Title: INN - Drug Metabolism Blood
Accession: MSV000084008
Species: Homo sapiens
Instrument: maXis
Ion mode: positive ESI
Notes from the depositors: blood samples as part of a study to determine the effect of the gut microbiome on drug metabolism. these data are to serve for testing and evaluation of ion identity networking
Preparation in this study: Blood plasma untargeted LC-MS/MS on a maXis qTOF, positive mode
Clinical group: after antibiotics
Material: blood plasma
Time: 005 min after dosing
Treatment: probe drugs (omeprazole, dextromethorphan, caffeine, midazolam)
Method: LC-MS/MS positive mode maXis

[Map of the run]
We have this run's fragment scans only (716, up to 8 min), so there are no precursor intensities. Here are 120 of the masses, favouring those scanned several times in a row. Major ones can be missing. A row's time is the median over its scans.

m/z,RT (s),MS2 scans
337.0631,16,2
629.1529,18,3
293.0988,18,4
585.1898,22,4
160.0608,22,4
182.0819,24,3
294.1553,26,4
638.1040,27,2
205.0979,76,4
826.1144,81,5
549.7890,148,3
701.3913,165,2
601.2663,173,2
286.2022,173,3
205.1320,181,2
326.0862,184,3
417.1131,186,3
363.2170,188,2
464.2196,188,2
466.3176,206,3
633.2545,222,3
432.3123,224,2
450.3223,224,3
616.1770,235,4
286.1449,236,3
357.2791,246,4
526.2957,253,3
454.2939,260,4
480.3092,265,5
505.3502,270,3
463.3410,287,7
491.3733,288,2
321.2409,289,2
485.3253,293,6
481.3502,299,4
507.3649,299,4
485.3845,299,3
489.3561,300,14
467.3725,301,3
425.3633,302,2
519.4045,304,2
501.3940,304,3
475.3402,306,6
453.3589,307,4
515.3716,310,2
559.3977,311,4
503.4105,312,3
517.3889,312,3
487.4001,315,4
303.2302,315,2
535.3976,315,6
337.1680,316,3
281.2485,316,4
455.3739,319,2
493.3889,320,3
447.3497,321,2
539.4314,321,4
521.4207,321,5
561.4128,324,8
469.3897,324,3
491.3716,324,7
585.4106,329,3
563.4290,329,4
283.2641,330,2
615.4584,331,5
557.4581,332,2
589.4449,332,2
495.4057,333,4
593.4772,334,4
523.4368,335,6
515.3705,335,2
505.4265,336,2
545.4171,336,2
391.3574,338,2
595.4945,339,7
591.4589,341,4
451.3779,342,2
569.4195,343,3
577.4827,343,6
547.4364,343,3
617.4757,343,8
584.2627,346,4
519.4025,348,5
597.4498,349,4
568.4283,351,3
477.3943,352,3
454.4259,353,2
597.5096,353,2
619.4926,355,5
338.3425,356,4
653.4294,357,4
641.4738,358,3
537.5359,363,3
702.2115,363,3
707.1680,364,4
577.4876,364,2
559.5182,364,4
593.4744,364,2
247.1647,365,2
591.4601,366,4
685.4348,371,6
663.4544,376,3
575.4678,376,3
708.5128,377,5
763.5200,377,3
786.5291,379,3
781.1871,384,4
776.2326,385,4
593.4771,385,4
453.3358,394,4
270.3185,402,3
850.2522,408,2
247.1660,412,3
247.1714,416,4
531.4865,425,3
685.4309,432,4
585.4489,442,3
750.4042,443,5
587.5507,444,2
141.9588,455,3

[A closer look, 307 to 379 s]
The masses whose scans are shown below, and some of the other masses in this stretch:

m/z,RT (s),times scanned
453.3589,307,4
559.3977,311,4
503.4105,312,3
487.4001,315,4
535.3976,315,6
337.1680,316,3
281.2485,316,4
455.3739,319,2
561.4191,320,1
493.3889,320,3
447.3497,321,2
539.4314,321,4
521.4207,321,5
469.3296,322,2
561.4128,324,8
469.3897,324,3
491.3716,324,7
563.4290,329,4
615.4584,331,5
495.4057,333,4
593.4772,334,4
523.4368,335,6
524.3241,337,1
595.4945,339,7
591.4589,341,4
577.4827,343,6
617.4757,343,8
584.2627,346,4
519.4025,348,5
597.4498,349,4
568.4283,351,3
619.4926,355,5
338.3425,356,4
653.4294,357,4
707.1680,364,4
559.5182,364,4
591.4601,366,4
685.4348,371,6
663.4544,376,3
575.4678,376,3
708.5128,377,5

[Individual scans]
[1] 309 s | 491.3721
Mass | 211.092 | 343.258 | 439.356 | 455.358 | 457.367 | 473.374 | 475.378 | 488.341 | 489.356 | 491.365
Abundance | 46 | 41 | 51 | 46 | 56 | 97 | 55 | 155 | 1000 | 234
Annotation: Ion formula probably C30H51O5+.

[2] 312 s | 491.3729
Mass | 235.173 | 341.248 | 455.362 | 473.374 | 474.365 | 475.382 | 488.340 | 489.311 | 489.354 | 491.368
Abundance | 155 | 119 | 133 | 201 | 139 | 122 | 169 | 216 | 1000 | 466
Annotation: Ion formula probably C30H51O5+.

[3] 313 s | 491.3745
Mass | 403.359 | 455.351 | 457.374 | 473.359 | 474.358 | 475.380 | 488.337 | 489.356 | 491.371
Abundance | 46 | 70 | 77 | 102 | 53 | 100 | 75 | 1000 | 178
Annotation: Ion formula C30H51O5+; adduct and structure open.

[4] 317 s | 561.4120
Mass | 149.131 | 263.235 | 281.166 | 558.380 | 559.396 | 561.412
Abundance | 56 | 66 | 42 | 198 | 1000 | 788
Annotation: Ion formula probably C32H58NaO6+. A better scan would help confirm this.

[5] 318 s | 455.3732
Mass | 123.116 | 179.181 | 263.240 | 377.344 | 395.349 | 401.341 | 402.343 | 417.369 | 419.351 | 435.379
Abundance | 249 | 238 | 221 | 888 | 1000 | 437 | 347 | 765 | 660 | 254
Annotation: C27H51O5+; most likely C27H50O5 as [M+H]+. No structure assigned. A better scan would help confirm this. Confidence 0.81.
Peak formulas, by exact mass: m/z 419.351 C27H47O3+ (2 H2O lost) | m/z 401.341 C27H45O2+ (3 H2O lost) | m/z 395.349 C25H47O3+ (C2H4O2 lost) | m/z 377.344 C25H45O2+ (C2H6O3 lost) | m/z 263.240 C18H31O+ (C9H20O4 lost) | m/z 179.181 C13H23+ | m/z 123.116 C9H15+

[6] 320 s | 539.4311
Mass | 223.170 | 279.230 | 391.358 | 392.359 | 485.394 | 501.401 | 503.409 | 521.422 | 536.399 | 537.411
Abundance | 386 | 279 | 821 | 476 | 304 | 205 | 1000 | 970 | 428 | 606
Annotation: Ion formula probably C32H59O6+. Confidence 0.72.
Peak formulas, by exact mass: m/z 521.422 C32H57O5+ (H2O lost) | m/z 503.409 C32H55O4+ (2 H2O lost) | m/z 485.394 C32H53O3+ (3 H2O lost) | m/z 391.358 C26H47O2+ (C6H12O4 lost) | m/z 279.230 C18H31O2+ | m/z 223.170 C14H23O2+

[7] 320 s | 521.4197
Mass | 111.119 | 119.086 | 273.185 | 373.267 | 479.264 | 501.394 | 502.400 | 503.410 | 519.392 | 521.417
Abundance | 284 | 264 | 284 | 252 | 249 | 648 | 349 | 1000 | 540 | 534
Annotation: Ion formula probably C32H57O5+. A better scan would help confirm this.

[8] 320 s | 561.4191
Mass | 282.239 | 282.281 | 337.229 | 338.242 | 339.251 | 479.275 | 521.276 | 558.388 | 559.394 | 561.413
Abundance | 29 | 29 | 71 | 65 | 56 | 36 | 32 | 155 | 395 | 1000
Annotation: Ion formula probably C32H58NaO6+. A better scan would help confirm this.

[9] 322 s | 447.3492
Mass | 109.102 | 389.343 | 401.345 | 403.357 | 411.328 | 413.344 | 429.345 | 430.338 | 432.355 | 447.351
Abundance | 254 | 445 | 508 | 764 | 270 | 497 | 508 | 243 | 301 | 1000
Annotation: Ion formula probably C28H47O4+. A better scan would help confirm this. Confidence 0.88.
Structure candidates for C28H46O4 [M+H]+, most likely first: 3,5,9-Trihydroxyergost-7-en-6-one, CC(C)C(C)CCC(C)C1CCC2C3=CC(=O)C4(O)CC(O)CCC4(C)C3(O)CCC21C (8%) | Stoloniferone N, CC(C)C(C)CCC(C)C1CCC2C3CC4OC45CC(O)CC(=O)C5(C)C3C(O)CC12C (4%) | other (88%)
Peak formulas, by exact mass: m/z 447.351 C28H47O4+ precursor | m/z 411.328 C28H43O2+ (2 H2O lost) | m/z 403.357 C27H47O2+ (CO2 lost) | m/z 401.345 C27H45O2+ (CH2O2 lost) | m/z 389.343 C26H45O2+ (C2H2O2 lost) | m/z 109.102 C8H13+

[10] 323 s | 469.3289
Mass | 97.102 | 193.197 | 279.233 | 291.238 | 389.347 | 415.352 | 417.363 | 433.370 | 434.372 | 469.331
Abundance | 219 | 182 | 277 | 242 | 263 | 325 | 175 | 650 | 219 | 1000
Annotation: Ion formula probably C28H46NaO4+. Another ion of the same compound would help confirm this. Some main peaks are unassigned, so the spectrum may be mixed.

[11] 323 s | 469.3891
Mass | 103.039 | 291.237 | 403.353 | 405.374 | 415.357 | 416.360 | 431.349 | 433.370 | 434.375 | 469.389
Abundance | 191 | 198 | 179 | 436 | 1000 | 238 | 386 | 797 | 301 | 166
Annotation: Ion formula probably C28H53O5+. Confidence 0.53.
Peak formulas, by exact mass: m/z 469.389 C28H53O5+ precursor | m/z 433.370 C28H49O3+ (2 H2O lost) | m/z 415.357 C28H47O2+ (3 H2O lost) | m/z 405.374 C27H49O2+ (CH2O2 + H2O lost) | m/z 403.353 C27H47O2+ | m/z 103.039 C4H7O3+

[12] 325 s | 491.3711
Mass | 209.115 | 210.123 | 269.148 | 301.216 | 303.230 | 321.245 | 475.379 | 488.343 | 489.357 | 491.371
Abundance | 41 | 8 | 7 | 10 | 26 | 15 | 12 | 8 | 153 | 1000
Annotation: C28H52NaO5+; most likely C28H52O5 as [M+Na]+. No structure assigned.

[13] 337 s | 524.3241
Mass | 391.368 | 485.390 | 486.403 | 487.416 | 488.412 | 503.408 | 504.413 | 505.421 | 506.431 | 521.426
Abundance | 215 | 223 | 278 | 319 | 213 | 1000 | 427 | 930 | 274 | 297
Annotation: No formula scored well. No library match.

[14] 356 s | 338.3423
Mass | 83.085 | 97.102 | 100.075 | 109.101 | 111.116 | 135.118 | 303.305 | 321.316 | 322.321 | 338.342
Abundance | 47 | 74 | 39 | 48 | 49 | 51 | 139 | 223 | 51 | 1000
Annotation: FA 22:1 amide, C22H43NO, [M+H]+ (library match). Double-bond position and branching are not determined. (fatty acid amide).
Peak formulas, by exact mass: m/z 338.342 C22H44NO+ precursor | m/z 321.316 C22H41O+ (NH3 lost) | m/z 303.305 C22H39+ (H2O + NH3 lost) | m/z 135.118 C10H15+ | m/z 111.116 C8H15+ | m/z 109.101 C8H13+ | m/z 100.075 C5H10NO+ | m/z 97.102 C7H13+ | m/z 83.085 C6H11+

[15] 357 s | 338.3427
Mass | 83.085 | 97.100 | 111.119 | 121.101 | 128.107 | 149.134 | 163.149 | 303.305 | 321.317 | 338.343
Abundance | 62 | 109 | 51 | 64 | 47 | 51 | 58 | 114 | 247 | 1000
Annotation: C22H44NO+; most likely C22H43NO as [M+H]+. No structure assigned. Confidence 0.96. Likely class: Fatty Acyls.
Peak formulas, by exact mass: m/z 338.343 C22H44NO+ precursor | m/z 321.317 C22H41O+ (NH3 lost) | m/z 303.305 C22H39+ (H2O + NH3 lost) | m/z 163.149 C12H19+ | m/z 128.107 C7H14NO+ | m/z 121.101 C9H13+ | m/z 111.119 C8H15+ | m/z 97.100 C7H13+ | m/z 83.085 C6H11+

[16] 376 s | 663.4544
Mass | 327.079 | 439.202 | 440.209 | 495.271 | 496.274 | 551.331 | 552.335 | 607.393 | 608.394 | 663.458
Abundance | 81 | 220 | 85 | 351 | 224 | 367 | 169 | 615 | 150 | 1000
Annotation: Formula C42H63O4P, ion [M+H]+. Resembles Tris(2,4-di-tert-butylphenyl)phosphate (C(C)(C)(C)c1cc(C(C)(C)C)ccc1OP(=O)(Oc1ccc(C(C)(C)C)cc1C(C)(C)C)Oc1ccc(C(C)(C)C)cc1C(C)(C)C) but not peak for peak; possibly an isomer. Compound class: Organic acids and derivatives > Organic phosphoric acids and derivatives.
Peak formulas, by exact mass: m/z 663.458 C42H64O4P+ precursor | m/z 607.393 C38H56O4P+ (C4H8 lost) | m/z 551.331 C34H48O4P+ (C8H16 lost) | m/z 495.271 C30H40O4P+ (C12H24 lost) | m/z 439.202 C26H32O4P+

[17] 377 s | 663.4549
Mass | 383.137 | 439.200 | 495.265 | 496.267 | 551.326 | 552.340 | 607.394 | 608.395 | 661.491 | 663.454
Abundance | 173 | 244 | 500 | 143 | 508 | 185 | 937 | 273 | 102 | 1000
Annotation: Formula C42H63O4P, ion [M+H]+. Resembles Tris(2,4-di-tert-butylphenyl)phosphate (CC(C)(C)c1ccc(OP(=O)(Oc2ccc(C(C)(C)C)cc2C(C)(C)C)Oc2ccc(C(C)(C)C)cc2C(C)(C)C)c(C(C)(C)C)c1) but not peak for peak; possibly an isomer. Compound class: Organic acids and derivatives > Organic phosphoric acids and derivatives.
Peak formulas, by exact mass: m/z 663.454 C42H64O4P+ precursor | m/z 607.394 C38H56O4P+ (C4H8 lost) | m/z 551.326 C34H48O4P+ (C8H16 lost) | m/z 495.265 C30H40O4P+ (C12H24 lost) | m/z 439.200 C26H32O4P+ | m/z 383.137 C22H24O4P+

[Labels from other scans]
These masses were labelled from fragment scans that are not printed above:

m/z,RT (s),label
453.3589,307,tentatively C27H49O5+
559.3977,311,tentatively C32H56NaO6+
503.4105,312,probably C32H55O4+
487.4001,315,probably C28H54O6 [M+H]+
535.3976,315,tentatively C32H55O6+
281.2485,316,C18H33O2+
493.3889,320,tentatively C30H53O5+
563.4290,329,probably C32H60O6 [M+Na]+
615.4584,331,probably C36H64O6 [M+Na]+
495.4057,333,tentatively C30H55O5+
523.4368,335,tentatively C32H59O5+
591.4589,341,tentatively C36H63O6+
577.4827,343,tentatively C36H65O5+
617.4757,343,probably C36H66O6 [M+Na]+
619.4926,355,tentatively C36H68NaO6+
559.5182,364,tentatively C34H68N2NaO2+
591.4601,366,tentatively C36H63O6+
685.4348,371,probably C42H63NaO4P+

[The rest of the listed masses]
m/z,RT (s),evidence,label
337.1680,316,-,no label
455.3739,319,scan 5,probably C27H50O5 [M+H]+
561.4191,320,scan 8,tentatively C32H58NaO6+
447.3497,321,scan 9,tentatively C28H47O4+
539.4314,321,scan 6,tentatively C32H59O6+
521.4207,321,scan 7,tentatively C32H57O5+
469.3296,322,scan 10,tentatively C28H46NaO4+ (the spectrum may be mixed)
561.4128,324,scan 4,tentatively C32H58NaO6+
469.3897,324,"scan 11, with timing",probably [M+H]+ of the molecule that gives 491.3716 (C28H52O5)
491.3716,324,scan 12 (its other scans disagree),probably C28H52O5 [M+Na]+
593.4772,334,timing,probably [M+H]+ of the molecule that gives 615.4584 (C36H64O6)
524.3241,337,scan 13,no label
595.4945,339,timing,probably [M+H]+ of the molecule that gives 617.4757 (C36H66O6)
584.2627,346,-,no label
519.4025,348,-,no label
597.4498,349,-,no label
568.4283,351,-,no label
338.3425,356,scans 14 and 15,"putatively FA 22:1 amide, C22H43NO [M+H]+, usually a lab contaminant"
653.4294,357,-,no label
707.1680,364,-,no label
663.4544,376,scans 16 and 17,"tentatively Tris(2,4-di-tert-butylphenyl)phosphate or an isomer, C42H63O4P [M+H]+, usually a lab contaminant"
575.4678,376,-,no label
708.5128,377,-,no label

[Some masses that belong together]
- At 324 s, 2 masses probably come from one molecule, C28H52O5: 491.3716 [M+Na]+ and 469.3897 [M+H]+.
- At 331 s, 2 masses probably come from one molecule, C36H64O6: 615.4584 [M+Na]+ and 593.4772 [M+H]+.
- At 343 s, 2 masses probably come from one molecule, C36H66O6: 617.4757 [M+Na]+ and 595.4945 [M+H]+.